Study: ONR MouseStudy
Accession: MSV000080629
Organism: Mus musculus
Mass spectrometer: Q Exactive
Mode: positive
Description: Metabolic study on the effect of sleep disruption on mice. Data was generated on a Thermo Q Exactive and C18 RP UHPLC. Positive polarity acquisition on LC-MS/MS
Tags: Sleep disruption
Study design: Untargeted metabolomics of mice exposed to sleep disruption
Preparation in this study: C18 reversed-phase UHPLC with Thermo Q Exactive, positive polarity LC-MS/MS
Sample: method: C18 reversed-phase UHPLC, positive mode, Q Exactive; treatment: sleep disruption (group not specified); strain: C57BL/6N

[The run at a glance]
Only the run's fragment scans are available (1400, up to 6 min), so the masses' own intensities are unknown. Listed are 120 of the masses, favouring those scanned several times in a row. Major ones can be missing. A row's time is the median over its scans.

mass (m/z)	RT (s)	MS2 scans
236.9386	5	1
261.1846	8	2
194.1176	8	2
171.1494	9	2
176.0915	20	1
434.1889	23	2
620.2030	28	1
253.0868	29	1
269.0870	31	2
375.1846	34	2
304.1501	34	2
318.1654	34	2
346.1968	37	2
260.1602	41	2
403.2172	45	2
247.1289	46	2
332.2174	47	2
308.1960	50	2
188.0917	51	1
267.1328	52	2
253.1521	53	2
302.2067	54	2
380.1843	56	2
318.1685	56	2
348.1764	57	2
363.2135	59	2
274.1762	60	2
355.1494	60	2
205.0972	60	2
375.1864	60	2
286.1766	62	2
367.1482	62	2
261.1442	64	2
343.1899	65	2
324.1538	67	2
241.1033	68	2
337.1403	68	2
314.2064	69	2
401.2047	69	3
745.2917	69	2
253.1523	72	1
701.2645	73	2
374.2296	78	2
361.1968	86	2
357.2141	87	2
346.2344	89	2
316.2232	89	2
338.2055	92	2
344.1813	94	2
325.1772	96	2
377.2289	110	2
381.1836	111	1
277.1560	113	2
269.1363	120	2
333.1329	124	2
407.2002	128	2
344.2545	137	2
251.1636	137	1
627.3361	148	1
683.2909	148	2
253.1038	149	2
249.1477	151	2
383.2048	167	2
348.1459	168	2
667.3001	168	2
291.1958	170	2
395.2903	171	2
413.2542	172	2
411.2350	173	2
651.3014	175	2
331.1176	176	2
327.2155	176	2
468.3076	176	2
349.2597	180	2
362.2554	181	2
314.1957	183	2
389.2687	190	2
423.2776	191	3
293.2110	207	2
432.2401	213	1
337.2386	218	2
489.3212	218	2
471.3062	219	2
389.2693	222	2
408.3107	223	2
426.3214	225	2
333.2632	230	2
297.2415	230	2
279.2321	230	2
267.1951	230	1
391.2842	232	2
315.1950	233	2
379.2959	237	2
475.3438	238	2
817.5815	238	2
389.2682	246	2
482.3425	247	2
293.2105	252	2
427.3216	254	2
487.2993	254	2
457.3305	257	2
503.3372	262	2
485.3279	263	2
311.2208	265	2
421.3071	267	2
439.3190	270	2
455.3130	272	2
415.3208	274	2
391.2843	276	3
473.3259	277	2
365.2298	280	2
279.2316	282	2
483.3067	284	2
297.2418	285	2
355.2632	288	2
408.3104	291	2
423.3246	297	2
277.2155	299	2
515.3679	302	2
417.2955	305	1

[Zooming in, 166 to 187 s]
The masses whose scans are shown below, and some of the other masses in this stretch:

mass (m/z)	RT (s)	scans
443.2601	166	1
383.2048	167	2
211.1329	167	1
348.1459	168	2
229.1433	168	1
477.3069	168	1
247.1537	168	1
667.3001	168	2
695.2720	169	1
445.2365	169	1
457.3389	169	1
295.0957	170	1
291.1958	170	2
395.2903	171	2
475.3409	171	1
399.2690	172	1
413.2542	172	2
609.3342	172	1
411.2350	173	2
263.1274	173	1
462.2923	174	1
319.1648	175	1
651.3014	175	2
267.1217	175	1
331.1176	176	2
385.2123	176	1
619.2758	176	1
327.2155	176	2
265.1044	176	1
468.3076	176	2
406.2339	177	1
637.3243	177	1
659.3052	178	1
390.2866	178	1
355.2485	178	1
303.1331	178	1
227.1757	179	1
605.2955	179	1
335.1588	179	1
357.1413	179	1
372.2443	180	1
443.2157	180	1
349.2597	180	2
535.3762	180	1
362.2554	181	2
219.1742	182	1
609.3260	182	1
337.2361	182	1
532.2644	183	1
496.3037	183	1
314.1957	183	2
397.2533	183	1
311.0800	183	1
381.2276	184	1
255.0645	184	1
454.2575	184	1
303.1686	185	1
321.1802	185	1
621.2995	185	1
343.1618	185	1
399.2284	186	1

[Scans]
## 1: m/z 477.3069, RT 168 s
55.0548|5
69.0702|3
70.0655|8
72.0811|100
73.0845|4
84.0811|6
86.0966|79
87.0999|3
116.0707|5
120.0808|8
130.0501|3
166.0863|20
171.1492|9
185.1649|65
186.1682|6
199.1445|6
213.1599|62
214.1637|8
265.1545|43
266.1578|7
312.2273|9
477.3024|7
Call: Ion C25H41N4O5+, likely [M+H]+ of C25H40N4O5; structure open. (p = 0.99). Likely class: Polypeptides.
Fragment ions:
477.3024 = C25H41N4O5+ precursor
312.2273 = C16H30N3O3+ loss of C9H11NO2
265.1545 = C14H21N2O3+
213.1599 = C11H21N2O2+
199.1445 = C10H19N2O2+
185.1649 = C10H21N2O+
171.1492 = C9H19N2O+
166.0863 = C9H12NO2+
120.0808 = C8H10N+
116.0707 = C5H10NO2+
86.0966 = C5H12N+
84.0811 = C5H10N+
72.0811 = C4H10N+
70.0655 = C4H8N+
55.0548 = C4H7+
Candidates for C25H40N4O5 [M+H]+, with the chance of each:
CCC(C)C(N)C(=O)NC(C(=O)NC(C(=O)NC(Cc1ccccc1)C(=O)O)C(C)C)C(C)C (in silico) 19%
CC(C)CC(N)C(=O)NC(C(=O)NC(C(=O)NC(Cc1ccccc1)C(=O)O)C(C)C)C(C)C (in silico) 3%
not listed 78%

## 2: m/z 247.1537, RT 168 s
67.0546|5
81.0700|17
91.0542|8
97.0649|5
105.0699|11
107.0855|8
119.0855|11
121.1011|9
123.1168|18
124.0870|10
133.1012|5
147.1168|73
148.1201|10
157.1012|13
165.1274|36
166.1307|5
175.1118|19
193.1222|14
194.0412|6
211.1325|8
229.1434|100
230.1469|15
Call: Ion C12H23O5+, likely [M+H]+ of C12H22O5; structure open. (p = 0.99).
Fragment ions:
229.1434 = C12H21O4+ loss of H2O
211.1325 = C12H19O3+ loss of 2 H2O
193.1222 = C12H17O2+ loss of 3 H2O
175.1118 = C12H15O+
165.1274 = C11H17O+
157.1012 = C12H13+
147.1168 = C11H15+
123.1168 = C9H15+ loss of C3H8O5
119.0855 = C9H11+
107.0855 = C8H11+
105.0699 = C8H9+
97.0649 = C6H9O+ loss of C6H14O4
91.0542 = C7H7+
81.0700 = C6H9+ loss of C6H14O5
67.0546 = C5H7+ loss of C7H16O5

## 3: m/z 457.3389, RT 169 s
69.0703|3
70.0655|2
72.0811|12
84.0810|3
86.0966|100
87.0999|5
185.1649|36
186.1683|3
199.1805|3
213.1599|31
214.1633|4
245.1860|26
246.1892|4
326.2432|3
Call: Ion C23H45N4O5+, likely [M+H]+ of C23H44N4O5; structure open. (p = 1.00).
Fragment ions:
245.1860 = C12H25N2O3+
213.1599 = C11H21N2O2+
185.1649 = C10H21N2O+
86.0966 = C5H12N+
72.0811 = C4H10N+

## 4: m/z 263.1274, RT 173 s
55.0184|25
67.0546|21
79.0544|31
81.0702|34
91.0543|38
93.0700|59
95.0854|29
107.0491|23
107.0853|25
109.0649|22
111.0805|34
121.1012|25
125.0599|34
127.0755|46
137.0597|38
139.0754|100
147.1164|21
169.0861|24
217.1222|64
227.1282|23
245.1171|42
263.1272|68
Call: Formula only (level 4): ion C15H19O4+; adduct uncertain.
Fragment ions:
263.1272 = C15H19O4+ precursor
245.1171 = C15H17O3+ loss of H2O
217.1222 = C14H17O2+ loss of CH2O2
169.0861 = C9H13O3+ loss of C6H6O
147.1164 = C11H15+ loss of C4H4O4
139.0754 = C8H11O2+ loss of C7H8O2
137.0597 = C8H9O2+ loss of C7H10O2
127.0755 = C7H11O2+ loss of C8H8O2
125.0599 = C7H9O2+ loss of C8H10O2
111.0805 = C7H11O+ loss of C8H8O3
109.0649 = C7H9O+ loss of C8H10O3
107.0853 = C8H11+ loss of C7H8O4
107.0491 = C7H7O+ loss of C8H12O3
95.0854 = C7H11+ loss of C8H8O4
93.0700 = C7H9+ loss of C8H10O4
91.0543 = C7H7+ loss of C8H12O4
81.0702 = C6H9+ loss of C9H10O4
79.0544 = C6H7+ loss of C9H12O4
67.0546 = C5H7+ loss of C10H12O4
55.0184 = C3H3O+

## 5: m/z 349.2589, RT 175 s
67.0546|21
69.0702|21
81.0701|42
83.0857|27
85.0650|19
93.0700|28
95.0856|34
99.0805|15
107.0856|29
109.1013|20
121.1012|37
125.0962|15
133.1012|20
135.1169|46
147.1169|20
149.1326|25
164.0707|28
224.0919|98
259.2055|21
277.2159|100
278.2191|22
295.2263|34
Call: Ion C18H37O6+, likely [M+H]+ of C18H36O6; structure open. (p = 0.97). Likely class: Fatty Acyls.
Fragment ions:
295.2263 = C18H31O3+ loss of 3 H2O
277.2159 = C18H29O2+
259.2055 = C18H27O+
149.1326 = C11H17+
147.1169 = C11H15+
135.1169 = C10H15+
125.0962 = C8H13O+
109.1013 = C8H13+
107.0856 = C8H11+
99.0805 = C6H11O+
95.0856 = C7H11+
93.0700 = C7H9+
85.0650 = C5H9O+
83.0857 = C6H11+
81.0701 = C6H9+
69.0702 = C5H9+
67.0546 = C5H7+
Candidates for C18H36O6 [M+H]+, with the chance of each:
9,10,12,13-Tetrahydroxyoctadecanoic acid, CCCCCC(O)C(O)CC(O)C(O)CCCCCCCC(=O)O 19%
O=C(O)CCCCCCCC(O)CCC(O)C(O)CCCCCO (in silico) 5%
not listed 76%

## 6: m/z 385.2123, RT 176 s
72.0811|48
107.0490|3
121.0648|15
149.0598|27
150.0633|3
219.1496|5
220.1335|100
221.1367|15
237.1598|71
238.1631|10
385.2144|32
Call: Ion formula C22H29N2O4+; adduct and structure open. (p = 0.98).
Fragment ions:
385.2144 = C22H29N2O4+ precursor
237.1598 = C13H21N2O2+ loss of C9H8O2
220.1335 = C13H18NO2+ loss of C9H11NO2
219.1496 = C13H19N2O+ loss of C9H10O3
149.0598 = C9H9O2+
121.0648 = C8H9O+
72.0811 = C4H10N+

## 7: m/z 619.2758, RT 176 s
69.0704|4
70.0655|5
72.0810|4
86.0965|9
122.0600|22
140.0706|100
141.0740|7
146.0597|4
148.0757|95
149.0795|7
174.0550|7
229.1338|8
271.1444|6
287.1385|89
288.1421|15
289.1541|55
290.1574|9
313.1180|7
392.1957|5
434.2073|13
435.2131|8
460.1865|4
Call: Ion C33H39N4O8+, likely [M+H]+ of C33H38N4O8; structure open. (p = 0.92). Likely class: Tetrapyrroles and derivatives.
Fragment ions:
435.2131 = C22H31N2O7+ loss of C11H8N2O
434.2073 = C25H28N3O4+ loss of C8H11NO4
392.1957 = C23H26N3O3+
313.1180 = C17H17N2O4+
289.1541 = C16H21N2O3+
287.1385 = C16H19N2O3+
271.1444 = C16H19N2O2+
229.1338 = C14H17N2O+
174.0550 = C10H8NO2+
148.0757 = C9H10NO+
140.0706 = C7H10NO2+
122.0600 = C7H8NO+
86.0965 = C5H12N+
70.0655 = C4H8N+
Candidates for C33H38N4O8 [M+H]+, with the chance of each:
C=CC1=C(C)C(Cc2[nH]c(C3c4[nH]c(CC5NC(=O)C(C)=C5CCO)c(C)c4C(=O)C3C(=O)O)c(CCC(=O)O)c2C)NC1=O (in silico) 19%
not listed 81%

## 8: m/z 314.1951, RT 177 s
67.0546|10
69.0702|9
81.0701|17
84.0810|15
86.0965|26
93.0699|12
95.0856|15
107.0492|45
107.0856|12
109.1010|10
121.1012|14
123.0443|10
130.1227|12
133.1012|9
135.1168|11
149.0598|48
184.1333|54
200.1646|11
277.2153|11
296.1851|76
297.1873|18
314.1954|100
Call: Ion formula C16H28NO5+; adduct and structure open. (p = 0.92).
Fragment ions:
314.1954 = C16H28NO5+ precursor
296.1851 = C16H26NO4+ loss of H2O
200.1646 = C11H22NO2+ loss of C5H6O3
184.1333 = C10H18NO2+ loss of C6H10O3
149.0598 = C9H9O2+
135.1168 = C10H15+ loss of C6H13NO5
130.1227 = C7H16NO+ loss of C9H12O4
123.0443 = C7H7O2+ loss of C9H21NO3
109.1010 = C8H13+
107.0856 = C8H11+
107.0492 = C7H7O+
95.0856 = C7H11+
93.0699 = C7H9+
86.0965 = C5H12N+
84.0810 = C5H10N+
81.0701 = C6H9+
69.0702 = C5H9+
67.0546 = C5H7+

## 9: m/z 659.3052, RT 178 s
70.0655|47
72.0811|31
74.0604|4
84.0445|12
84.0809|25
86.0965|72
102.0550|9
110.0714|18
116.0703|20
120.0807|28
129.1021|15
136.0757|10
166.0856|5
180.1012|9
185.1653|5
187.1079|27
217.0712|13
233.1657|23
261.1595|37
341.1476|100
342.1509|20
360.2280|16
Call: Ion C34H44N4NaO8+, likely [2M+Na]+ of C17H22N2O4; structure open. Another ion of the same compound would help confirm this. (p = 0.86).
Fragment ions:
261.1595 = C15H21N2O2+
233.1657 = C14H21N2O+
187.1079 = C8H15N2O3+
185.1653 = C10H21N2O+
180.1012 = C10H14NO2+
166.0856 = C9H12NO2+
136.0757 = C8H10NO+
129.1021 = C6H13N2O+
120.0807 = C8H10N+
116.0703 = C5H10NO2+
110.0714 = C5H8N3+
102.0550 = C4H8NO2+
86.0965 = C5H12N+
84.0809 = C5H10N+
84.0445 = C4H6NO+
74.0604 = C3H8NO+
72.0811 = C4H10N+
70.0655 = C4H8N+

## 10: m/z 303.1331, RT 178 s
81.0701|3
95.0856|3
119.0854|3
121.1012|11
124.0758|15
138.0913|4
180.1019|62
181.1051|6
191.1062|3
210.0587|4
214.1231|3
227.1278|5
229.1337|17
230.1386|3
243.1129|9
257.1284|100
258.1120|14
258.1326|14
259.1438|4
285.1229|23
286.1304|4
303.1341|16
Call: Ion formula C16H19N2O4+; adduct and structure open. (p = 0.99).
Fragment ions:
303.1341 = C16H19N2O4+ precursor
285.1229 = C16H17N2O3+ loss of H2O
258.1120 = C15H16NO3+ loss of CH3NO
257.1284 = C15H17N2O2+ loss of CH2O2
243.1129 = C14H15N2O2+ loss of C2H4O2
229.1337 = C14H17N2O+ loss of C2H2O3
180.1019 = C10H14NO2+ loss of C6H5NO2
138.0913 = C8H12NO+ loss of C8H7NO3
124.0758 = C7H10NO+ loss of C9H9NO3

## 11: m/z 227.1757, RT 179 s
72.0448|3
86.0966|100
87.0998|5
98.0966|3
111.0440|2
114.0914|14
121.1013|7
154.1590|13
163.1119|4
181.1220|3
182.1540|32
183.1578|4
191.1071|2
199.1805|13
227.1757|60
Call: Ion formula C12H23N2O2+; adduct and structure open. (p = 1.00). Likely class: Carboxylic acids and derivatives.
Fragment ions:
227.1757 = C12H23N2O2+ precursor
199.1805 = C11H23N2O+ loss of CO
182.1540 = C11H20NO+ loss of CH3NO
154.1590 = C10H20N+ loss of C2H3NO2
114.0914 = C6H12NO+ loss of C6H11NO
86.0966 = C5H12N+ loss of C7H11NO2

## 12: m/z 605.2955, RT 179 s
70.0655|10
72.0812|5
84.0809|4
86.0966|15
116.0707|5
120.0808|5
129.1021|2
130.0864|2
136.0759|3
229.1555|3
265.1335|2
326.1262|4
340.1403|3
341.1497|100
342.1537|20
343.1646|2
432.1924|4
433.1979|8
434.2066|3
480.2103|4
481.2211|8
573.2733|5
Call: Ion C33H41N4O7+, likely [M+H]+ of C33H40N4O7; structure open. (p = 0.92). Likely class: Tetrapyrroles and derivatives.
Fragment ions:
573.2733 = C32H37N4O6+ loss of CH4O
481.2211 = C28H33O7+ loss of C5H8N4
433.1979 = C22H29N2O7+ loss of C11H12N2
341.1497 = C19H21N2O4+
120.0808 = C8H10N+
116.0707 = C5H10NO2+
86.0966 = C5H12N+
84.0809 = C5H10N+
72.0812 = C4H10N+
70.0655 = C4H8N+

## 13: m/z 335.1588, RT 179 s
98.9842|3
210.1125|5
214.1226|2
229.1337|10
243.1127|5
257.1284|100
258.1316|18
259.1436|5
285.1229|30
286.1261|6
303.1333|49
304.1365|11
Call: Ion C17H23N2O5+, likely [M+H]+ of C17H22N2O5; structure open. (p = 0.99).
Fragment ions:
303.1333 = C16H19N2O4+ loss of CH4O
285.1229 = C16H17N2O3+
259.1436 = C15H19N2O2+ loss of C2H4O3
257.1284 = C15H17N2O2+ loss of C2H6O3
243.1127 = C14H15N2O2+ loss of C3H8O3
229.1337 = C14H17N2O+ loss of C3H6O4
210.1125 = C11H16NO3+ loss of C6H7NO2

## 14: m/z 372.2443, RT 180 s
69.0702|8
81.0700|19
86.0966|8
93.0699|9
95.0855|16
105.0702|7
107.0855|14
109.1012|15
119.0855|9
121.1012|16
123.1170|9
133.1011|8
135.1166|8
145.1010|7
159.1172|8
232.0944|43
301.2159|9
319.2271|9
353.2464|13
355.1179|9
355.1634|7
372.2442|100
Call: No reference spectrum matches. No confident formula. By mass alone: 159.1172 C12H15+, 145.1010 C11H13+, 135.1166 C10H15+, 123.1170 C9H15+, 119.0855 C9H11+, 109.1012 C8H13+, 107.0855 C8H11+, 105.0702 C8H9+, 95.0855 C7H11+, 93.0699 C7H9+, 86.0966 C5H12N+, 81.0700 C6H9+, 69.0702 C5H9+.

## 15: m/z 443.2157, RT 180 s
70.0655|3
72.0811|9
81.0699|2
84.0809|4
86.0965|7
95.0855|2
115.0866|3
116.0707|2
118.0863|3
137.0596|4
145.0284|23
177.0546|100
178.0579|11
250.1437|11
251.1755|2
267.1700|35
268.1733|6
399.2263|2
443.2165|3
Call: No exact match. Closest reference: Diferuloyl putrescine, COc1cc(C=CC(=O)NCCCCNC(=O)C=Cc2ccc(O)c(OC)c2)ccc1O ([M+H]+ 441.2020), shifted by +2.0157 (+H2). Formula C24H30N2O6, [M+H]+. The scaffold is a hypothesis.
Fragment ions:
443.2165 = C24H31N2O6+ precursor
267.1700 = C14H23N2O3+ loss of C10H8O3
250.1437 = C14H20NO3+ loss of C10H11NO3
177.0546 = C10H9O3+
145.0284 = C9H5O2+
115.0866 = C5H11N2O+

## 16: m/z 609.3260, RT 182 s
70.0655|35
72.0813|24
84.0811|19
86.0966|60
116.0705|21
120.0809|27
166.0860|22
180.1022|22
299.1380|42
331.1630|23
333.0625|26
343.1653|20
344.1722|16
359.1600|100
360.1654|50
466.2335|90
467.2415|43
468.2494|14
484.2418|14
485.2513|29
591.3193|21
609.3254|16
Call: Ion C33H45N4O7+, likely [M+H]+ of C33H44N4O7; structure open. (p = 0.93). Likely class: Tetrapyrroles and derivatives.
Fragment ions:
609.3254 = C33H45N4O7+ precursor
591.3193 = C33H43N4O6+ loss of H2O
485.2513 = C28H37O7+ loss of C5H8N4
484.2418 = C26H34N3O6+ loss of C7H11NO
468.2494 = C26H34N3O5+ loss of C7H11NO2
466.2335 = C26H32N3O5+ loss of C7H13NO2
360.1654 = C14H24N4O7+•
359.1600 = C19H23N2O5+
344.1722 = C16H26NO7+
343.1653 = C19H23N2O4+
333.0625 = C17H9N4O4+
299.1380 = C17H19N2O3+
180.1022 = C10H14NO2+
166.0860 = C9H12NO2+
120.0809 = C8H10N+
116.0705 = C5H10NO2+
86.0966 = C5H12N+
84.0811 = C5H10N+
72.0813 = C4H10N+
70.0655 = C4H8N+

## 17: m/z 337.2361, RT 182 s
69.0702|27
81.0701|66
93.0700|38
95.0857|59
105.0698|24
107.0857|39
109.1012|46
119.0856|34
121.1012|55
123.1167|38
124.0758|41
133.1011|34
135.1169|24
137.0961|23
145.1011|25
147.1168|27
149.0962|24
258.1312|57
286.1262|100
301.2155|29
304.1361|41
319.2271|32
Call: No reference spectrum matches. No confident formula. Losses from the precursor: 2 H2O to 301.2155. By mass alone: 149.0962 C10H13O+, 147.1168 C11H15+, 145.1011 C11H13+, 135.1169 C10H15+, 124.0758 C7H10NO+, 123.1167 C9H15+, 119.0856 C9H11+, 109.1012 C8H13+, 107.0857 C8H11+, 105.0698 C8H9+, 95.0857 C7H11+, 93.0700 C7H9+, 81.0701 C6H9+, 69.0702 C5H9+.

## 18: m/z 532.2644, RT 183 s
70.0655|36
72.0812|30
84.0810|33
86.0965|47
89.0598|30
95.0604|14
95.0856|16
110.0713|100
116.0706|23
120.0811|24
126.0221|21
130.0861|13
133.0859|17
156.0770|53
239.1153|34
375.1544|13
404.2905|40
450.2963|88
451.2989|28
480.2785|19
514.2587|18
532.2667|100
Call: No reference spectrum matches. No confident formula. By mass alone: 120.0811 C8H10N+, 116.0706 C5H10NO2+, 95.0856 C7H11+, 95.0604 C5H7N2+, 89.0598 C4H9O2+, 86.0965 C5H12N+, 84.0810 C5H10N+, 72.0812 C4H10N+, 70.0655 C4H8N+.

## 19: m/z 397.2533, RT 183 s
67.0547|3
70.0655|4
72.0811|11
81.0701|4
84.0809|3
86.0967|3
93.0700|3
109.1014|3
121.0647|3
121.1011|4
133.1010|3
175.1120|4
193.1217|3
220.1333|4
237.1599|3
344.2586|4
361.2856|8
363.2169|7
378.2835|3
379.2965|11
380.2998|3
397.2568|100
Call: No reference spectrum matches. No confident formula. By mass alone: 109.1014 C8H13+, 93.0700 C7H9+, 86.0967 C5H12N+, 84.0809 C5H10N+, 81.0701 C6H9+, 72.0811 C4H10N+, 70.0655 C4H8N+, 67.0547 C5H7+.

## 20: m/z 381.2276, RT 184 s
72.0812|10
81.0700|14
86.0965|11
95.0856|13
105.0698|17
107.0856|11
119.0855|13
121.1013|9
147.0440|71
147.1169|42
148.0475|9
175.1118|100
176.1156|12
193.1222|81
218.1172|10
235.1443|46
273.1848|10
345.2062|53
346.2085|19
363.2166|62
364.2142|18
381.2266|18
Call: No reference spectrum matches. Candidate ion formulas, none certain: C22H29N4O2+, score 0.78. Top candidate: [M+H]+ of C22H28N4O2. Assuming C22H29N4O2+: assigned product ions: 363.2166 C22H27N4O+, 345.2062 C22H25N4+, 273.1848 C18H25O2+, 235.1443 C13H19N2O2+, 218.1172 C13H16NO2+, 193.1222 C12H17O2+, 175.1118 C12H15O+, 147.1169 C11H15+, 147.0440 C9H7O2+, 119.0855 C9H11+, 107.0856 C8H11+, 105.0698 C8H9+, 95.0856 C7H11+, 86.0965 C5H12N+, 81.0700 C6H9+, 72.0812 C4H10N+. Losses from the precursor: H2O to 363.2166, 2 H2O to 345.2062.

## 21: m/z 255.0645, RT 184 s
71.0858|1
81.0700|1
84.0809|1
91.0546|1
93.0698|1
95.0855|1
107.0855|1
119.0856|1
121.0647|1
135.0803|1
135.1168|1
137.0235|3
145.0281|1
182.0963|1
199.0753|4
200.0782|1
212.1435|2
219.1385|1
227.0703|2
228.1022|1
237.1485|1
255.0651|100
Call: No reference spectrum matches. Candidate ion formulas, none certain: C10H12ClN4O2+, score 0.11. Losses from the precursor: CO to 227.0703. By mass alone: 119.0856 C9H11+, 95.0855 C7H11+, 93.0698 C7H9+, 91.0546 C7H7+, 84.0809 C5H10N+, 81.0700 C6H9+, 71.0858 C5H11+.

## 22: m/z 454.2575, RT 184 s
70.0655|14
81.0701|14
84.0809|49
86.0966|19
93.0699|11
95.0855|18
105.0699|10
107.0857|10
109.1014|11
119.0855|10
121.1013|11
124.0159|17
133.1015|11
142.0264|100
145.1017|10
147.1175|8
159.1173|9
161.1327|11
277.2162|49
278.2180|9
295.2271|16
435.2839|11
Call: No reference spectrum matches. Candidate ion formulas, none certain: C27H36NO5+, score 0.35. By mass alone: 161.1327 C12H17+, 159.1173 C12H15+, 147.1175 C11H15+, 145.1017 C11H13+, 119.0855 C9H11+, 109.1014 C8H13+, 107.0857 C8H11+, 105.0699 C8H9+, 95.0855 C7H11+, 93.0699 C7H9+, 86.0966 C5H12N+, 84.0809 C5H10N+, 81.0701 C6H9+, 70.0655 C4H8N+.

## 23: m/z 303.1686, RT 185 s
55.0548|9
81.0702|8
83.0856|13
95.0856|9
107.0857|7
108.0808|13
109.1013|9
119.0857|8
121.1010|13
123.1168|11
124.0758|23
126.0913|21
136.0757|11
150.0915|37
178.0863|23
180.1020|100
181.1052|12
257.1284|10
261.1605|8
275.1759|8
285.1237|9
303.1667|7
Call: Ion formula C17H23N2O3+; adduct and structure open. (p = 0.98).
Fragment ions:
275.1759 = C16H23N2O2+ loss of CO
261.1605 = C15H21N2O2+ loss of C2H2O
257.1284 = C15H17N2O2+ loss of C2H6O
180.1020 = C10H14NO2+ loss of C7H9NO
178.0863 = C10H12NO2+ loss of C7H11NO
150.0915 = C9H12NO+ loss of C8H11NO2
136.0757 = C8H10NO+ loss of C9H13NO2
126.0913 = C7H12NO+ loss of C10H11NO2
124.0758 = C7H10NO+ loss of C10H13NO2
123.1168 = C9H15+ loss of C8H8N2O3
119.0857 = C9H11+ loss of C8H12N2O3
109.1013 = C8H13+ loss of C9H10N2O3
108.0808 = C7H10N+ loss of C10H13NO3
107.0857 = C8H11+ loss of C9H12N2O3
95.0856 = C7H11+
83.0856 = C6H11+
81.0702 = C6H9+
55.0548 = C4H7+

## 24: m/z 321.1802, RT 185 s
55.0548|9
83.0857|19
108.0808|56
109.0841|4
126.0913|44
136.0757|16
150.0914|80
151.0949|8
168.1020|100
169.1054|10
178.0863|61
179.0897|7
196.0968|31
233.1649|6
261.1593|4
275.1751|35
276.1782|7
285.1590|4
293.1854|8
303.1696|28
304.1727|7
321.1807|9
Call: Ion C17H25N2O4+, likely [M+H]+ of C17H24N2O4; structure open. (p = 0.92).
Fragment ions:
321.1807 = C17H25N2O4+ precursor
303.1696 = C17H23N2O3+ loss of H2O
293.1854 = C16H25N2O3+ loss of CO
275.1751 = C16H23N2O2+ loss of CH2O2
233.1649 = C14H21N2O+ loss of C3H4O3
196.0968 = C10H14NO3+ loss of C7H11NO
178.0863 = C10H12NO2+ loss of C7H13NO2
168.1020 = C9H14NO2+ loss of C8H11NO2
150.0914 = C9H12NO+ loss of C8H13NO3
136.0757 = C8H10NO+ loss of C9H15NO3
126.0913 = C7H12NO+ loss of C10H13NO3
108.0808 = C7H10N+
83.0857 = C6H11+
55.0548 = C4H7+

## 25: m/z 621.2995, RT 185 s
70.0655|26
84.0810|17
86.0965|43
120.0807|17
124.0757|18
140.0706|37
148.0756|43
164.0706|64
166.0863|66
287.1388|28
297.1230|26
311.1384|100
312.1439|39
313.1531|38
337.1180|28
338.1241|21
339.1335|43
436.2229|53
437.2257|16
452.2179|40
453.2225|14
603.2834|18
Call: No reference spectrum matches. No confident formula. By mass alone: 120.0807 C8H10N+, 86.0965 C5H12N+, 84.0810 C5H10N+, 70.0655 C4H8N+.

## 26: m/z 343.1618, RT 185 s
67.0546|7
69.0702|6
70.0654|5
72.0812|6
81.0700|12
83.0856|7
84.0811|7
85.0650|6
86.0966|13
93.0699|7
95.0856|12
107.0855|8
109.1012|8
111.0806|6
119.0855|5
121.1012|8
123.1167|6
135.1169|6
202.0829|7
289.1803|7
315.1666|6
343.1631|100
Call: Elutes with scan 24, and together they fit one molecule, C17H24N2O4, as [M+H]+ there and [M+Na]+ here. So this ion is probably C17H24N2NaO4+.
Fragment ions:
343.1631 = C17H24N2NaO4+ precursor
315.1666 = C16H24N2NaO3+ loss of CO
202.0829 = C10H13NNaO2+ loss of C7H11NO2
135.1169 = C10H15+
123.1167 = C9H15+
119.0855 = C9H11+
111.0806 = C7H11O+
109.1012 = C8H13+
107.0855 = C8H11+
95.0856 = C7H11+
93.0699 = C7H9+
86.0966 = C5H12N+
85.0650 = C5H9O+
84.0811 = C5H10N+
83.0856 = C6H11+
81.0700 = C6H9+
72.0812 = C4H10N+
70.0654 = C4H8N+
69.0702 = C5H9+
67.0546 = C5H7+

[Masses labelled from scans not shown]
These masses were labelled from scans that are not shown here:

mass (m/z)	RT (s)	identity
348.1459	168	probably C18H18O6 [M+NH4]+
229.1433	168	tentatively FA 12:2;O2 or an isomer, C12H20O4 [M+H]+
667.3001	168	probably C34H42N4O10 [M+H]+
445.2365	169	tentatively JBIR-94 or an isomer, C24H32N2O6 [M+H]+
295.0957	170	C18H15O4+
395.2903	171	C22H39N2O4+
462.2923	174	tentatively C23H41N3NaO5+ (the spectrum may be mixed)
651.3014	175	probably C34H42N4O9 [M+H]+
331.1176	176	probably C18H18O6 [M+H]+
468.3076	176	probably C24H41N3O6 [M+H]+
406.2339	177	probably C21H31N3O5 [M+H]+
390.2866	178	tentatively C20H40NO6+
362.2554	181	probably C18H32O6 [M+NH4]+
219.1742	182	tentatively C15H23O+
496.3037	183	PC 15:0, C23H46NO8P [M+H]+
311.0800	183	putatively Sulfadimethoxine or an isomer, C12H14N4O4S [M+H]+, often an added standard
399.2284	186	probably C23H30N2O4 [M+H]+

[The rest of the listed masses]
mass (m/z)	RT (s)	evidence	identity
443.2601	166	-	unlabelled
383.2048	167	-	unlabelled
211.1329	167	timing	probably [M+H-H2O]+ of the molecule that gives 229.1433 (tentatively FA 12:2;O2 or an isomer)
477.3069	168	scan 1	probably C25H40N4O5 [M+H]+
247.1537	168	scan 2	probably C12H22O5 [M+H]+
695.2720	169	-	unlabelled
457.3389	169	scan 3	probably C23H44N4O5 [M+H]+
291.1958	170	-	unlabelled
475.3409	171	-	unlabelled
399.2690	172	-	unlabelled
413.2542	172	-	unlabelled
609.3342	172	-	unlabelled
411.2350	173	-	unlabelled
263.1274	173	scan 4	C15H19O4+
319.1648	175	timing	probably [M+H]+ of the molecule that gives 659.3052 (C17H22N2O4)
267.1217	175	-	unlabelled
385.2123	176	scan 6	C22H29N2O4+
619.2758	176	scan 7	probably C33H38N4O8 [M+H]+
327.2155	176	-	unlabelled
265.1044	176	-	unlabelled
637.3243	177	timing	probably [2M+H]+ of the molecule that gives 659.3052 (C17H22N2O4)
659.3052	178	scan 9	probably C17H22N2O4 [2M+Na]+
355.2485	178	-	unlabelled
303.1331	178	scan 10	C16H19N2O4+
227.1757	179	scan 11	C12H23N2O2+
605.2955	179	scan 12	probably C33H40N4O7 [M+H]+
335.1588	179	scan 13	probably C17H22N2O5 [M+H]+
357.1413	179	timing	probably [M+Na]+ of the molecule that gives 335.1588 (C17H22N2O5)
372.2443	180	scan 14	unlabelled
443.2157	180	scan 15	probably C24H30N2O6 [M+H]+
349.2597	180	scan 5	probably C18H36O6 [M+H]+
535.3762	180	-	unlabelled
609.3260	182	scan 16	probably C33H44N4O7 [M+H]+
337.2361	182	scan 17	unlabelled
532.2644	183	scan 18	unlabelled
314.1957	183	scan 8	C16H28NO5+
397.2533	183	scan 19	unlabelled
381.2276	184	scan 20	unlabelled
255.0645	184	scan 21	unlabelled
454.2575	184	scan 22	unlabelled
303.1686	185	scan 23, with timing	probably [M+H-H2O]+ of the molecule that gives 321.1802 (C17H24N2O4)
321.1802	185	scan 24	probably C17H24N2O4 [M+H]+
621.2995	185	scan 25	unlabelled
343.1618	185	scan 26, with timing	probably [M+Na]+ of the molecule that gives 321.1802 (C17H24N2O4)

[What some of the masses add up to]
- At 168 s, 2 masses probably come from one molecule, tentatively FA 12:2;O2 or an isomer (C12H20O4): 229.1433 [M+H]+ and 211.1329 [M+H-H2O]+.
- At 178 s, 3 masses probably come from one molecule, C17H22N2O4: 659.3052 [2M+Na]+, 319.1648 [M+H]+ and 637.3243 [2M+H]+.
- At 179 s, 2 masses probably come from one molecule, C17H22N2O5: 335.1588 [M+H]+ and 357.1413 [M+Na]+.
- At 185 s, 3 masses probably come from one molecule, C17H24N2O4: 321.1802 [M+H]+, 343.1618 [M+Na]+ and 303.1686 [M+H-H2O]+.